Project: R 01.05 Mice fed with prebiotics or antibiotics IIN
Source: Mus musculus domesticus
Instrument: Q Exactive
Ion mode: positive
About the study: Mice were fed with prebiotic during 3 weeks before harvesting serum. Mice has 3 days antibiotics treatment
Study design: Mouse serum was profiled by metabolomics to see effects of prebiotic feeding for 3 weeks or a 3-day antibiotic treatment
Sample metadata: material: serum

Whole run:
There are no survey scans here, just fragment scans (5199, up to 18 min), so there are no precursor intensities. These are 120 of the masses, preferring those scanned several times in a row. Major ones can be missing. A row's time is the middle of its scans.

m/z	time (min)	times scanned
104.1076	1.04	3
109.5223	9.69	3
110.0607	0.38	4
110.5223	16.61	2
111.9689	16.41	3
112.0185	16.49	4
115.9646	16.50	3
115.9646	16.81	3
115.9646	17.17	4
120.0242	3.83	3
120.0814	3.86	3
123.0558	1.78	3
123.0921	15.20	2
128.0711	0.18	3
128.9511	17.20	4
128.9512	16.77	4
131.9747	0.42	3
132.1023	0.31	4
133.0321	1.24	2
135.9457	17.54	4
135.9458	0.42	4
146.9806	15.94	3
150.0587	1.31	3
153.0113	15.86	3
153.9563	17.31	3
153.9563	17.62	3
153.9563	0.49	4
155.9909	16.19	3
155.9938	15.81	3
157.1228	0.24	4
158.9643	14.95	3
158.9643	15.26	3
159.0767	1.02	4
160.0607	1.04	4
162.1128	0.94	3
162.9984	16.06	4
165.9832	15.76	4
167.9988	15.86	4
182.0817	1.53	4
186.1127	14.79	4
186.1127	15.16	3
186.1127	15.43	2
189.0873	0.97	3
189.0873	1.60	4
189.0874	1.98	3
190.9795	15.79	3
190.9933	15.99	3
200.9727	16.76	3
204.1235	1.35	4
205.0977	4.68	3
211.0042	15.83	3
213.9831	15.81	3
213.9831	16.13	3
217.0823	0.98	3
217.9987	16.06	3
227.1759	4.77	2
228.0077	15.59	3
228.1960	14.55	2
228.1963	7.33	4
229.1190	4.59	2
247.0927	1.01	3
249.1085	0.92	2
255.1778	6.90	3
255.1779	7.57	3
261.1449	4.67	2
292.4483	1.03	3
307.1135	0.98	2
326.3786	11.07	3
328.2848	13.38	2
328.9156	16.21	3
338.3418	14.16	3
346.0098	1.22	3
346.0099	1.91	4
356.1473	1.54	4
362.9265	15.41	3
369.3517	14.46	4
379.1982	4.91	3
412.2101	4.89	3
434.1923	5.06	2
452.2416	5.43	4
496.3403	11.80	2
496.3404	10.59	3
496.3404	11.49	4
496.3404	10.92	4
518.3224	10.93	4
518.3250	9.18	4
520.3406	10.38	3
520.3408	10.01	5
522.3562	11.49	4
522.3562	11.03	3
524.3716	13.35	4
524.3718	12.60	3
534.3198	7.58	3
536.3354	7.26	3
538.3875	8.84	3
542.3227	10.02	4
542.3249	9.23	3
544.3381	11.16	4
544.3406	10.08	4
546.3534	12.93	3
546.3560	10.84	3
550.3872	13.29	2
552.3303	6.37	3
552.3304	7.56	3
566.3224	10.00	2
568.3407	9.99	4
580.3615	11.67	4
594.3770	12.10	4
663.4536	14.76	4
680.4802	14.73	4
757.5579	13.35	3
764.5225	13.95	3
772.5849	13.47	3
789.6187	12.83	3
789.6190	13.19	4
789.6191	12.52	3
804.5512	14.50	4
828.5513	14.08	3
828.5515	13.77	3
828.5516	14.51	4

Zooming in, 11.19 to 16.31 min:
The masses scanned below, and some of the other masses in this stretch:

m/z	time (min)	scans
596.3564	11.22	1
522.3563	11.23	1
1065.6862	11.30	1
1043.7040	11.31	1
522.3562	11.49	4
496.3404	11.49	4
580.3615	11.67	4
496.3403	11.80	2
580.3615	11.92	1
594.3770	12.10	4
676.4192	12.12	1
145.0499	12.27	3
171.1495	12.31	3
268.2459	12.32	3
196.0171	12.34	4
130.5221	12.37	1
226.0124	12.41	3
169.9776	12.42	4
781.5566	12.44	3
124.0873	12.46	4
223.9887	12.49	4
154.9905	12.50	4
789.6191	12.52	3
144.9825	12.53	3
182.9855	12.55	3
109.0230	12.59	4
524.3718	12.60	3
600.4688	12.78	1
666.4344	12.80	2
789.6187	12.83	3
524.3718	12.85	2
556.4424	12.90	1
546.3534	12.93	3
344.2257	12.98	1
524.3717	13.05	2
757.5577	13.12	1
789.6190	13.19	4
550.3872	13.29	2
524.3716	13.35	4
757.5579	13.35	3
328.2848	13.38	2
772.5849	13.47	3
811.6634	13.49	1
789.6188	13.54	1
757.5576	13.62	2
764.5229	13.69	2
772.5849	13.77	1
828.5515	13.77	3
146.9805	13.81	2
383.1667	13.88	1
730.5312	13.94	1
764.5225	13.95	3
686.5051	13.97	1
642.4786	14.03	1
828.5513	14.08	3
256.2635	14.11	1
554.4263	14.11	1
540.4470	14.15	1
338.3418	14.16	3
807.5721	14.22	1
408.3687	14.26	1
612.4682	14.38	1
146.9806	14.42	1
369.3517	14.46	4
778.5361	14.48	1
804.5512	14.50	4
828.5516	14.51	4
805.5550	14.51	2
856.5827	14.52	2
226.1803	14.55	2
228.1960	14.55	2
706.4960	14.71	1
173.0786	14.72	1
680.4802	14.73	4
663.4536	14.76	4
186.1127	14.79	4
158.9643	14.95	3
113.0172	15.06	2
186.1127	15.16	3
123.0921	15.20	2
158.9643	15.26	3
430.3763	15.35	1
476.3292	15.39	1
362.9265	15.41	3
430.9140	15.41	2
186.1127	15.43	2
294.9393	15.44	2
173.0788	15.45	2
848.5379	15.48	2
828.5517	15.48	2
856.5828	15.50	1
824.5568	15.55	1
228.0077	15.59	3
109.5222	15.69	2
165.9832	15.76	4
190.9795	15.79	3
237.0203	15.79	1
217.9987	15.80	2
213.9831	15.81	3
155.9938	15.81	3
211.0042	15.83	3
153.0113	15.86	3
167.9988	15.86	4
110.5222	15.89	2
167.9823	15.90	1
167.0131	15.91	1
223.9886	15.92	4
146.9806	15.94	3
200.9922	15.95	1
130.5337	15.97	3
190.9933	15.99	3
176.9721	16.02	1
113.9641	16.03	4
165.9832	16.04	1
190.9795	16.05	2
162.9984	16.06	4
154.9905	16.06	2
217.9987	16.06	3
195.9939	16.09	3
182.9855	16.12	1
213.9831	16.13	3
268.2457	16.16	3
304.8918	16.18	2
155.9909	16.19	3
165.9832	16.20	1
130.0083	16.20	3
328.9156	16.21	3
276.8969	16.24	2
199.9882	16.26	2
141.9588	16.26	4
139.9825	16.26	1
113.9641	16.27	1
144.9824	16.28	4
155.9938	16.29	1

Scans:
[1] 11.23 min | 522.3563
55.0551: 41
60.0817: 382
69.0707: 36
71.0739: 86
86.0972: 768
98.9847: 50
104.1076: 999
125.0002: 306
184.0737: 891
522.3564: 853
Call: LPC 18:1, C26H52NO7P, [M+H]+; lysophosphatidylcholine by its class-specific fragments.
Peak formulas, by exact mass:
- 55.0551: C4H7+
- 60.0817: C3H10N+
- 86.0972: C5H12N+
- 98.9847: H4O4P+
- 104.1076: C5H14NO+
- 125.0002: C2H6O4P+
- 184.0737: C5H15NO4P+
- 522.3564: C26H53NO7P+ (precursor)

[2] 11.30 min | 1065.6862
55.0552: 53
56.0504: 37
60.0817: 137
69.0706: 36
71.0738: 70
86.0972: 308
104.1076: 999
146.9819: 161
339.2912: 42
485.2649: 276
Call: Appears at about the same time as scan 1, and together they fit one molecule, C26H52NO7P, as [M+H]+ there and [2M+Na]+ here. The ion is then C52H104N2NaO14P2+.
Peak formulas, by exact mass:
- 55.0552: C4H7+
- 60.0817: C3H10N+
- 86.0972: C5H12N+
- 104.1076: C5H14NO+

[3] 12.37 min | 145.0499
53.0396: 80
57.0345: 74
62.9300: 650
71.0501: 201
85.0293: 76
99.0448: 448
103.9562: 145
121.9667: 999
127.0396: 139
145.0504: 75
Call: Ion formula C6H9O4+; adduct and structure open. Much of the strong signal is not assigned to this ion.

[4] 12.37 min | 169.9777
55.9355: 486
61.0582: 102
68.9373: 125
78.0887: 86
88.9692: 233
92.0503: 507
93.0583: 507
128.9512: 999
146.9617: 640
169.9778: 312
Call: Likely inorganic or metal-containing ion. (p = 0.80)

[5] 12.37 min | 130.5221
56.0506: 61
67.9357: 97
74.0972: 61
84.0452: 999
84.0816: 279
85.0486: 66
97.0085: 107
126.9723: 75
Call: Formula: undetermined. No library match.

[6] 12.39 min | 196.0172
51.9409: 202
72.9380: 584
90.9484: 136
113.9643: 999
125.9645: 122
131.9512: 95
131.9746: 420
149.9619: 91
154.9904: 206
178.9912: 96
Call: Likely inorganic or metal-containing ion. (p = 0.80)

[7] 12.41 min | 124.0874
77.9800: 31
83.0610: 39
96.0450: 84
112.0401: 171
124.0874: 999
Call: Ion formula C6H10N3+; adduct and structure open. A better scan would help confirm this.

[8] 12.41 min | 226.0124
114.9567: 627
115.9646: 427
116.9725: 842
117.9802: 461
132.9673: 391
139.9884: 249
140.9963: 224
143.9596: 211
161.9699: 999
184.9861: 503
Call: Likely inorganic or metal-containing ion. (p = 0.80)

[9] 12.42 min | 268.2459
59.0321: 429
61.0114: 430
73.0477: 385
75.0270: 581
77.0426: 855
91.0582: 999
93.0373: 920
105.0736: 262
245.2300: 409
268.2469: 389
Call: Formula: undetermined. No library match.

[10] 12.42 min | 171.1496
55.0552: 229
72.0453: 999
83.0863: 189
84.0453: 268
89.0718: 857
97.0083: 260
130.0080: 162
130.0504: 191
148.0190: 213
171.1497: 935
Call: Likely formula C9H18N2O ([M+H]+, ion C9H19N2O+). (p = 0.83).
Chance of each structure for C9H18N2O [M+H]+:
- 3-Cyclohexyl-1,1-dimethylurea, CN(C)C(=O)NC1CCCCC1, p=44%
- not listed, p=56%
Peak formulas, by exact mass:
- 55.0552: C4H7+
- 72.0453: C3H6NO+
- 83.0863: C6H11+
- 84.0453: C4H6NO+
- 89.0718: C3H9N2O+
- 171.1497: C9H19N2O+ (precursor)

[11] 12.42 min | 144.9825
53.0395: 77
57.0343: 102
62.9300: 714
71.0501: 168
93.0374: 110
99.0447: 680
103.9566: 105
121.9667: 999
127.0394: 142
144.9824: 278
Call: Likely inorganic or metal-containing ion. A better scan would help confirm this. (p = 0.78)

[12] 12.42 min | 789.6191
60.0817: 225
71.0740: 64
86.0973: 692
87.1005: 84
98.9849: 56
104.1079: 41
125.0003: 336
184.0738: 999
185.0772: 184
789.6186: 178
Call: Small ions: 86.0973 C5H12N+, 60.0817 C3H10N+. Formula: undetermined. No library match.

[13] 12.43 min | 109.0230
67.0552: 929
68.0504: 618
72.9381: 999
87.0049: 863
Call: Likely inorganic or metal-containing ion. A better scan would help confirm this. (p = 0.78)

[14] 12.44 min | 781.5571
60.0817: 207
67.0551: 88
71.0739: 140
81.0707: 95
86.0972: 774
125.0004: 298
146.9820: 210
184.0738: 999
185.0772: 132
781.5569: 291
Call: Small ions: 86.0972 C5H12N+, 81.0707 C6H9+, 67.0551 C5H7+, 60.0817 C3H10N+. Formula: undetermined. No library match.

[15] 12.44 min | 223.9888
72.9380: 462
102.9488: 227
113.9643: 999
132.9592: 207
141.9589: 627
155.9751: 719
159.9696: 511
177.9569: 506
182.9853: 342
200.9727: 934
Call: Likely inorganic or metal-containing ion. (p = 0.80)

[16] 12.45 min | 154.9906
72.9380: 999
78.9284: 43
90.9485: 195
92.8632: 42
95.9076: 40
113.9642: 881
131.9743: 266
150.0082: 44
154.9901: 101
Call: Likely inorganic or metal-containing ion. (p = 0.80)

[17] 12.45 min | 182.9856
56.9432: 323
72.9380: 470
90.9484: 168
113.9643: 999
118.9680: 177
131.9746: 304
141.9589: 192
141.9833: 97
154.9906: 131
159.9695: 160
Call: Likely inorganic or metal-containing ion. (p = 0.80)

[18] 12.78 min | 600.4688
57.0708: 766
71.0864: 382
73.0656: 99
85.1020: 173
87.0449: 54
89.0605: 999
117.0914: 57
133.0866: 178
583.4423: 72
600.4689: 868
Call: C30H62O10, [M+NH4]+: Polidocanol or an isomer (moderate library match). CCCCCCCCCCCCOCCOCCOCCOCCOCCOCCOCCOCCOCCO The spectrum does not place double bonds or branches. (Organic oxygen compounds > Organooxygen compounds).
Peak formulas, by exact mass:
- 57.0708: C4H9+
- 71.0864: C5H11+
- 73.0656: C4H9O+
- 85.1020: C6H13+
- 87.0449: C4H7O2+
- 89.0605: C4H9O2+
- 117.0914: C6H13O2+
- 133.0866: C6H13O3+
- 600.4689: C30H66NO10+ (precursor)

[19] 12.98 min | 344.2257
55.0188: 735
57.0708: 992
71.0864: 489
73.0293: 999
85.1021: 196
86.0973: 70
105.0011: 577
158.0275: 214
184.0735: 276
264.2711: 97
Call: Likely formula C18H33NO3S ([M+H]+, ion C18H34NO3S+). (p = 0.70).
Chance of each structure for C18H33NO3S [M+H]+:
- CCCCCCCCCCCCOC(=O)CCS(=O)CCC#N (in silico), p=15%
- not listed, p=85%
Peak formulas, by exact mass:
- 55.0188: C3H3O+
- 57.0708: C4H9+
- 71.0864: C5H11+
- 73.0293: C3H5O2+
- 85.1021: C6H13+
- 86.0973: C5H12N+
- 105.0011: C3H5O2S+
- 158.0275: C6H8NO2S+
- 264.2711: C18H34N+

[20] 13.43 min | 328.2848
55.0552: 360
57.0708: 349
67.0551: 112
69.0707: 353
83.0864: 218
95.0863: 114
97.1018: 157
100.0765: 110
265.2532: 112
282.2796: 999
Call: Likely formula C19H37NO3 ([M+H]+, ion C19H38NO3+). (p = 0.93).
Peak formulas, by exact mass:
- 55.0552: C4H7+
- 57.0708: C4H9+
- 67.0551: C5H7+
- 69.0707: C5H9+
- 83.0864: C6H11+
- 95.0863: C7H11+
- 97.1018: C7H13+
- 100.0765: C5H10NO+
- 265.2532: C18H33O+
- 282.2796: C18H36NO+

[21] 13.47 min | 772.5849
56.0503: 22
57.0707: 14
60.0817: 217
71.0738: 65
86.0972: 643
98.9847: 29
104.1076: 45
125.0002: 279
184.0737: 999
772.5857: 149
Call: Ion formula C43H83NO8P+; adduct and structure open. (p = 0.99). Likely class: Glycerophospholipids.
Peak formulas, by exact mass:
- 60.0817: C3H10N+
- 86.0972: C5H12N+
- 104.1076: C5H14NO+
- 125.0002: C2H6O4P+
- 184.0737: C5H15NO4P+
- 772.5857: C43H83NO8P+ (precursor)

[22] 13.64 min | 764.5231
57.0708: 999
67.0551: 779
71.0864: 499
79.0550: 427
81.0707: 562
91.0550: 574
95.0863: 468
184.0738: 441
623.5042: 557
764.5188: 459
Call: Ion formula C43H75NO8P+; adduct and structure open. (p = 1.00). Likely class: Glycerophospholipids.
Peak formulas, by exact mass:
- 57.0708: C4H9+
- 67.0551: C5H7+
- 71.0864: C5H11+
- 79.0550: C6H7+
- 81.0707: C6H9+
- 91.0550: C7H7+
- 95.0863: C7H11+
- 184.0738: C5H15NO4P+
- 764.5188: C43H75NO8P+ (precursor)

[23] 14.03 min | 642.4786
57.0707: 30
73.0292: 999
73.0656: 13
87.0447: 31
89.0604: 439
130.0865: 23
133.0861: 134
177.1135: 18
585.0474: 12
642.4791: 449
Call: Likely formula C32H64O11 ([M+NH4]+, ion C32H68NO11+). (p = 0.96).
Chance of each structure for C32H64O11 [M+NH4]+:
- CCCCCCCCCCCCCOCCOCCOCCOCCOCCOCCOCCOCCOCCOC=O (in silico), p=5%
- CCCCCCCCCCCCCC(=O)OCCOCCOCCOCCOCCOCCOCCOCCOCCO, p=4%
- CCCCCCCCCCCCOCCOCCOCCOCCOCCOCCOCCOCCOCCOC(C)=O, p=4%
- not listed, p=87%
Peak formulas, by exact mass:
- 73.0292: C3H5O2+
- 89.0604: C4H9O2+
- 133.0861: C6H13O3+
- 642.4791: C32H68NO11+ (precursor)

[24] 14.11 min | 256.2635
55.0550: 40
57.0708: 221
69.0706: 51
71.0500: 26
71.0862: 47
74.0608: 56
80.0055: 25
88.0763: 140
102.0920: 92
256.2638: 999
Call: Putatively Palmitamide (C16H33NO, [M+H]+): CCCCCCCCCCCCCCCC(N)=O Chain isomers are possible. Belongs to Fatty Acyls.
Peak formulas, by exact mass:
- 55.0550: C4H7+
- 57.0708: C4H9+
- 69.0706: C5H9+
- 71.0500: C4H7O+
- 71.0862: C5H11+
- 74.0608: C3H8NO+
- 88.0763: C4H10NO+
- 102.0920: C5H12NO+
- 256.2638: C16H34NO+ (precursor)

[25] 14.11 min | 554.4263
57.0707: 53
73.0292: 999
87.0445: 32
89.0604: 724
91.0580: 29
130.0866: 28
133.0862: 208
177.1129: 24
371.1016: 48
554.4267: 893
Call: Likely formula C28H56O9 ([M+NH4]+, ion C28H60NO9+). (p = 0.95).
Chance of each structure for C28H56O9 [M+NH4]+:
- CCCCCCCCCCCCCC(=O)OCCOCCOCCOCCOCCOCCOCCO, p=25%
- not listed, p=75%
Peak formulas, by exact mass:
- 57.0707: C4H9+
- 73.0292: C3H5O2+
- 89.0604: C4H9O2+
- 133.0862: C6H13O3+
- 554.4267: C28H60NO9+ (precursor)

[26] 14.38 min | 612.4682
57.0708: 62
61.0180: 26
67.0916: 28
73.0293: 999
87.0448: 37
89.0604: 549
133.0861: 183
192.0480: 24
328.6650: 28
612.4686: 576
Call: Likely formula C31H62O10 ([M+NH4]+, ion C31H66NO10+). (p = 0.95).
Peak formulas, by exact mass:
- 57.0708: C4H9+
- 73.0293: C3H5O2+
- 89.0604: C4H9O2+
- 133.0861: C6H13O3+
- 612.4686: C31H66NO10+ (precursor)

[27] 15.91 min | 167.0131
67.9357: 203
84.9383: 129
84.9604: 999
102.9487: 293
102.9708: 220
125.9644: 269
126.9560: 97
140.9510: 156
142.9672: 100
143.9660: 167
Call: Likely inorganic or metal-containing ion. (p = 0.80)

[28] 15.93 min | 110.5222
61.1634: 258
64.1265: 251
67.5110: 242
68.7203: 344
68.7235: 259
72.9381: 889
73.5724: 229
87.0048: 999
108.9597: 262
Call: Likely inorganic or metal-containing ion. A better scan would help confirm this. (p = 0.78)

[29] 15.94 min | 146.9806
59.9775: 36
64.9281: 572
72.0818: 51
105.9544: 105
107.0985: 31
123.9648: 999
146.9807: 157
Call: Likely inorganic or metal-containing ion. (p = 0.80)

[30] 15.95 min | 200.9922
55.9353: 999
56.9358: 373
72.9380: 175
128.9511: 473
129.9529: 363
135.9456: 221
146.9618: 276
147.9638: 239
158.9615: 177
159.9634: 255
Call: Likely inorganic or metal-containing ion. (p = 0.80)

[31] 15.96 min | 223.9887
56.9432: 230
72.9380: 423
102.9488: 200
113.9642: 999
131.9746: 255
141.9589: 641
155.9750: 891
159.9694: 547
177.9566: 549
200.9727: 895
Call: Likely inorganic or metal-containing ion. (p = 0.80)

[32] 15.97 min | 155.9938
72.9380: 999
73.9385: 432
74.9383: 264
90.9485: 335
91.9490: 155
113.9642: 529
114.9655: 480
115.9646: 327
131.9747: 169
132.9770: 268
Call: Likely inorganic or metal-containing ion. (p = 0.80)

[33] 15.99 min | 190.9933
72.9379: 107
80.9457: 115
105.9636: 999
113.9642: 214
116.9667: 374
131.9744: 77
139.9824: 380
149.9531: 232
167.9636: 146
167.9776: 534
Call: Likely inorganic or metal-containing ion. (p = 0.80)

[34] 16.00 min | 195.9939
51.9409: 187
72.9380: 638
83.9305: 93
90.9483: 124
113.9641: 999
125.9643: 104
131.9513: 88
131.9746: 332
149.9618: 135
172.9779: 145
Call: Likely inorganic or metal-containing ion. (p = 0.80)

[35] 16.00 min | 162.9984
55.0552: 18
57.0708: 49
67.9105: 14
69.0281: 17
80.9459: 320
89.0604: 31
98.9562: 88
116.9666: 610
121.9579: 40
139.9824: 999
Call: Likely inorganic or metal-containing ion. (p = 0.80)

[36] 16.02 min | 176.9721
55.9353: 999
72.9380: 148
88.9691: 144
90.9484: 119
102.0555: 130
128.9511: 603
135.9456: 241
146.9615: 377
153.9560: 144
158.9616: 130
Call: Likely inorganic or metal-containing ion. (p = 0.80)

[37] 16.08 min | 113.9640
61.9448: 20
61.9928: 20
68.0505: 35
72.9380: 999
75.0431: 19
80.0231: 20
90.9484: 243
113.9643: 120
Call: Probably not a sample metabolite as such: iron adduct ion, FeC2H4NO+. (p = 0.97)

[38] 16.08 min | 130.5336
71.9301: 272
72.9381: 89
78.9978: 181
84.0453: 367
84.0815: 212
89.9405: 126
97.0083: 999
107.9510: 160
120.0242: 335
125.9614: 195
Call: Formula: undetermined. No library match.

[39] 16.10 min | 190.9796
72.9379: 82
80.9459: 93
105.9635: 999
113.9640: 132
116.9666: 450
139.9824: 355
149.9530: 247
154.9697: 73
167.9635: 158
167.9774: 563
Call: Likely inorganic or metal-containing ion. (p = 0.80)

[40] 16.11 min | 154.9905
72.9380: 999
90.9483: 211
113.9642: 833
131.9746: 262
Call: Likely inorganic or metal-containing ion. (p = 0.80)

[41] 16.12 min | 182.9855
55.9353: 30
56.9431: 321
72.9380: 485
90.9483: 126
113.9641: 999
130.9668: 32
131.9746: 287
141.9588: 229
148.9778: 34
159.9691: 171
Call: Likely inorganic or metal-containing ion. (p = 0.80)

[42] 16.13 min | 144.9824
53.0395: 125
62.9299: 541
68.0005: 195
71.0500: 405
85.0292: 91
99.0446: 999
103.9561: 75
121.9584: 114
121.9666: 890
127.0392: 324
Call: Likely inorganic or metal-containing ion. A better scan would help confirm this. (p = 0.78)

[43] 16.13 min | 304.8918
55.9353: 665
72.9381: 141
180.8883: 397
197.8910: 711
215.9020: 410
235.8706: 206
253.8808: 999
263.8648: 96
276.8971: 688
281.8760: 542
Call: Likely inorganic or metal-containing ion. (p = 0.80)

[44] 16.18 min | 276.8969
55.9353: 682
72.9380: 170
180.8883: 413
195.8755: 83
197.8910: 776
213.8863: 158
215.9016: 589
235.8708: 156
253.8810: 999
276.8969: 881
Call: Likely inorganic or metal-containing ion. (p = 0.80)

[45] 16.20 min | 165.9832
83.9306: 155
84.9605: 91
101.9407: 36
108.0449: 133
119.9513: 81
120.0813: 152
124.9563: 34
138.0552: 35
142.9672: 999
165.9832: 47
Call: Likely inorganic or metal-containing ion. (p = 0.80)

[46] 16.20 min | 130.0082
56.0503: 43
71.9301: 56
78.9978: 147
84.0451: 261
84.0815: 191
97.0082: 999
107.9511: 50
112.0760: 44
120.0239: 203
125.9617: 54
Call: Probably not a sample metabolite as such: aluminium adduct ion, AlC3H5NO3+. (p = 0.52)

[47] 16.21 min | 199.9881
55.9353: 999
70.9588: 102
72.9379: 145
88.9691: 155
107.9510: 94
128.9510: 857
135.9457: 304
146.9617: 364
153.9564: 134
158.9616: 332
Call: Likely inorganic or metal-containing ion. (p = 0.80)

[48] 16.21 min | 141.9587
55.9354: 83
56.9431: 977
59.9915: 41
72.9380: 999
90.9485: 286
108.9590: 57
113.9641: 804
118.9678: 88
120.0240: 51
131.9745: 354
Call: Likely inorganic or metal-containing ion. (p = 0.80)

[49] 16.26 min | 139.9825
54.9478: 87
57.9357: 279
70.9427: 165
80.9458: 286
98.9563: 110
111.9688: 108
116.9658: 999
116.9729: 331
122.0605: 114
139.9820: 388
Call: Likely inorganic or metal-containing ion. (p = 0.80)

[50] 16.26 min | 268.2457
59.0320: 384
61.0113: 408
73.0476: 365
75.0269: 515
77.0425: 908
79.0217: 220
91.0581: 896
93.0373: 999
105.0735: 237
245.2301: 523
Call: Formula: undetermined. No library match.

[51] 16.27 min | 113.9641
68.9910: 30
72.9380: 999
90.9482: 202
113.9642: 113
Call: Probably not a sample metabolite as such: iron adduct ion, FeC2H4NO+. A better scan would help confirm this. (p = 0.94)

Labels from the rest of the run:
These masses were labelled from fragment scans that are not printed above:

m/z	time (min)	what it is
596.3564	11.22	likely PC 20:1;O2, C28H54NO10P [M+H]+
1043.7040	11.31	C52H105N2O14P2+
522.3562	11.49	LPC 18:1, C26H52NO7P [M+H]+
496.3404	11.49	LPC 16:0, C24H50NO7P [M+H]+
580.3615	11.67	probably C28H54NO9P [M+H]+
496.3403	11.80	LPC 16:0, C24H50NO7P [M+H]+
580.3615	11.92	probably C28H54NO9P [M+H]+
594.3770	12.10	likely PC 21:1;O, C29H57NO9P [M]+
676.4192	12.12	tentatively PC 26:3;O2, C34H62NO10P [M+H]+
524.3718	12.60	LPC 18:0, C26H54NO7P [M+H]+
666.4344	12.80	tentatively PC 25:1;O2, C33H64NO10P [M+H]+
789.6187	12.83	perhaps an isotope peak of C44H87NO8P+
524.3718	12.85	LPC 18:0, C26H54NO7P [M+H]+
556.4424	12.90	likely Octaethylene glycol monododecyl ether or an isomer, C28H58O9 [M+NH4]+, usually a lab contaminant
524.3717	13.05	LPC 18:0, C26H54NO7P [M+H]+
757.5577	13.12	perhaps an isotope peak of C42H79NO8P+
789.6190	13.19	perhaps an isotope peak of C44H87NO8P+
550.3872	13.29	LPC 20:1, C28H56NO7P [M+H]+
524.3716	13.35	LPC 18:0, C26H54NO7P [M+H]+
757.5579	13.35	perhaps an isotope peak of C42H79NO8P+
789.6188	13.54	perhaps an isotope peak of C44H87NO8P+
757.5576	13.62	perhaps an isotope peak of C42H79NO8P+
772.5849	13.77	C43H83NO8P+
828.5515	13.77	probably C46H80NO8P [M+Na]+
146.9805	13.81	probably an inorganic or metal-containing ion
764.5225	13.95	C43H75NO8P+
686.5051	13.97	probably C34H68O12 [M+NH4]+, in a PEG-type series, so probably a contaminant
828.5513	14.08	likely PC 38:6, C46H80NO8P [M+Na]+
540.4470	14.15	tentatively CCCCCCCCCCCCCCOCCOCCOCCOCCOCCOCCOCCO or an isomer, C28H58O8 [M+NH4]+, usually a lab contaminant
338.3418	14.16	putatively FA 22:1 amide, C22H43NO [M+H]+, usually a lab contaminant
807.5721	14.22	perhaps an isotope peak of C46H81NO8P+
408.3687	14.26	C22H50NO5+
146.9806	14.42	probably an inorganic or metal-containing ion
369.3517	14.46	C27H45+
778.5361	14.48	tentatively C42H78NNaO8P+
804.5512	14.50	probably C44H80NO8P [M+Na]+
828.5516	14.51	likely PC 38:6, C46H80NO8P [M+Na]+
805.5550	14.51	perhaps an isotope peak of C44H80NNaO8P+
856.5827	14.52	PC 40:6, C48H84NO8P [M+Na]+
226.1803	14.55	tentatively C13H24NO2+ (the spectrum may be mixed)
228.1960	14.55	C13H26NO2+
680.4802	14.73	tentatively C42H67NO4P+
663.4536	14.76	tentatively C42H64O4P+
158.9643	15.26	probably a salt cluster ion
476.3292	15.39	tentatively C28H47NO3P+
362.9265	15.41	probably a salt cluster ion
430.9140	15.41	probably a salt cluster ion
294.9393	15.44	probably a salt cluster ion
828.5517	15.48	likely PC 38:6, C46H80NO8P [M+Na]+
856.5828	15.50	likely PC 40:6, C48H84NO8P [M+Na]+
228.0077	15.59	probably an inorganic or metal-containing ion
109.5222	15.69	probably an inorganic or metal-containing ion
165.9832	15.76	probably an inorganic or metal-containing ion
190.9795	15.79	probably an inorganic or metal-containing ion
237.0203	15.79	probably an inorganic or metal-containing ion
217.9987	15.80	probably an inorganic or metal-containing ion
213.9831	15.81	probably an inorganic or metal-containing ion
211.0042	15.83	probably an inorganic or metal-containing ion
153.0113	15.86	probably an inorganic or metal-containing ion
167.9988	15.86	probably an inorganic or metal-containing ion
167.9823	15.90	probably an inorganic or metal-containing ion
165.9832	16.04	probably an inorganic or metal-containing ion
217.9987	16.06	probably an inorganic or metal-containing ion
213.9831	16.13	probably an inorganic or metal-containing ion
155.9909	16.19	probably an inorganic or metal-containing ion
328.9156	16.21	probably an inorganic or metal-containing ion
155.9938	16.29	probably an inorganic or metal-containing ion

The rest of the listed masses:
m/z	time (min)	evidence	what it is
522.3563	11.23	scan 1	LPC 18:1, C26H52NO7P [M+H]+
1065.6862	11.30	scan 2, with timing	probably [2M+Na]+ of the molecule that gives 522.3563 (LPC 18:1)
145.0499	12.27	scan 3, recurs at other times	probably C6H9O4+ (the spectrum may be mixed) (perhaps background, or a peak's tail)
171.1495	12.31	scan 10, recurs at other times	probably C9H18N2O [M+H]+ (perhaps background, or a peak's tail)
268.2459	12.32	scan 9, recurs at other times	unknown (perhaps background, or a peak's tail)
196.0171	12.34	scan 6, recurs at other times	probably an inorganic or metal-containing ion (perhaps background, or a peak's tail)
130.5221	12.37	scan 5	unknown
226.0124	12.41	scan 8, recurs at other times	probably an inorganic or metal-containing ion (perhaps background, or a peak's tail)
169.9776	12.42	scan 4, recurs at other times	probably an inorganic or metal-containing ion (perhaps background, or a peak's tail)
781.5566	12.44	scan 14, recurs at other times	unknown (perhaps background, or a peak's tail)
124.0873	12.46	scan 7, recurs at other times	probably C6H10N3+ (perhaps background, or a peak's tail)
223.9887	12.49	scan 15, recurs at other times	probably an inorganic or metal-containing ion (perhaps background, or a peak's tail)
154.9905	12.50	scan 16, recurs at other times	probably an inorganic or metal-containing ion (perhaps background, or a peak's tail)
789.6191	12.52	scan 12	unknown
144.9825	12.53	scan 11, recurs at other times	probably an inorganic or metal-containing ion (perhaps background, or a peak's tail)
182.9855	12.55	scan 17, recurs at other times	probably an inorganic or metal-containing ion (perhaps background, or a peak's tail)
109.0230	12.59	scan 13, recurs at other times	probably an inorganic or metal-containing ion (perhaps background, or a peak's tail)
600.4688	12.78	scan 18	tentatively Polidocanol or an isomer, C30H62O10 [M+NH4]+, usually a lab contaminant
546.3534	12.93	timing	probably [M+Na]+ of the molecule that gives 524.3718 (LPC 18:0)
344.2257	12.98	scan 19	probably C18H33NO3S [M+H]+
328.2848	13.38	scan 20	probably C19H37NO3 [M+H]+
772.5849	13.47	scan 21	C43H83NO8P+
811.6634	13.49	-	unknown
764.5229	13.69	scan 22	C43H75NO8P+
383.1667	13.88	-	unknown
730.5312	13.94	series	likely a PEG-type polymer or detergent, in a series 44.026 Da apart in neutral mass
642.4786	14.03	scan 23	probably C32H64O11 [M+NH4]+, in a PEG-type series, so probably a contaminant
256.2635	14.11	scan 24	putatively Palmitamide or an isomer, C16H33NO [M+H]+, usually a lab contaminant
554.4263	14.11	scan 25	probably C28H56O9 [M+NH4]+, in a PEG-type series, so probably a contaminant
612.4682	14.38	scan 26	probably C31H62O10 [M+NH4]+
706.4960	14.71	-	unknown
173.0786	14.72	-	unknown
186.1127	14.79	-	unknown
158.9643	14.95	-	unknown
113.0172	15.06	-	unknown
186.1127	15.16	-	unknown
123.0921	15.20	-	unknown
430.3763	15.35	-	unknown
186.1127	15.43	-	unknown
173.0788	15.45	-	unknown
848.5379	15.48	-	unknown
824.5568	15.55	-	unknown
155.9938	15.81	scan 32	probably an inorganic or metal-containing ion
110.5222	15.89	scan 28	probably an inorganic or metal-containing ion
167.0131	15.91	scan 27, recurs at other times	probably an inorganic or metal-containing ion (perhaps background, or a peak's tail)
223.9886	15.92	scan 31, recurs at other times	probably an inorganic or metal-containing ion (perhaps background, or a peak's tail)
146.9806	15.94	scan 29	probably an inorganic or metal-containing ion
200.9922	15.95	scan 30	probably an inorganic or metal-containing ion
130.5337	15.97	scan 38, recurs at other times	unknown (perhaps background, or a peak's tail)
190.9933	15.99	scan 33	probably an inorganic or metal-containing ion
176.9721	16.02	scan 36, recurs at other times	probably an inorganic or metal-containing ion (perhaps background, or a peak's tail)
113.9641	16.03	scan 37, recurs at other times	probably an iron adduct ion (perhaps background, or a peak's tail)
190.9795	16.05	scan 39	probably an inorganic or metal-containing ion
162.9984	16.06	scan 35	probably an inorganic or metal-containing ion
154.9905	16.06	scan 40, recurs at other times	probably an inorganic or metal-containing ion (perhaps background, or a peak's tail)
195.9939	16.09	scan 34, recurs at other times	probably an inorganic or metal-containing ion (perhaps background, or a peak's tail)
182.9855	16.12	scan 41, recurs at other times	probably an inorganic or metal-containing ion (perhaps background, or a peak's tail)
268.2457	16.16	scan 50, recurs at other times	unknown (perhaps background, or a peak's tail)
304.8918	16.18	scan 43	probably an inorganic or metal-containing ion
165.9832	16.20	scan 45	probably an inorganic or metal-containing ion
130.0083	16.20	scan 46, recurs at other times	probably an aluminium adduct ion (perhaps background, or a peak's tail)
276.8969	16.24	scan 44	probably an inorganic or metal-containing ion
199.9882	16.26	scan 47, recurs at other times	probably an inorganic or metal-containing ion (perhaps background, or a peak's tail)
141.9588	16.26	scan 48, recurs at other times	probably an inorganic or metal-containing ion (perhaps background, or a peak's tail)
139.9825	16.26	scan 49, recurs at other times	probably an inorganic or metal-containing ion (perhaps background, or a peak's tail)
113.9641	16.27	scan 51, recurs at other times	probably an iron adduct ion (perhaps background, or a peak's tail)
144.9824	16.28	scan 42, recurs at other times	probably an inorganic or metal-containing ion (perhaps background, or a peak's tail)

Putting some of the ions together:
- At 11.23 min, 2 masses probably come from one molecule, LPC 18:1 (C26H52NO7P): 522.3563 [M+H]+ and 1065.6862 [2M+Na]+.
- At 12.85 min, 2 masses probably come from one molecule, LPC 18:0 (C26H54NO7P): 524.3718 [M+H]+ and 546.3534 [M+Na]+.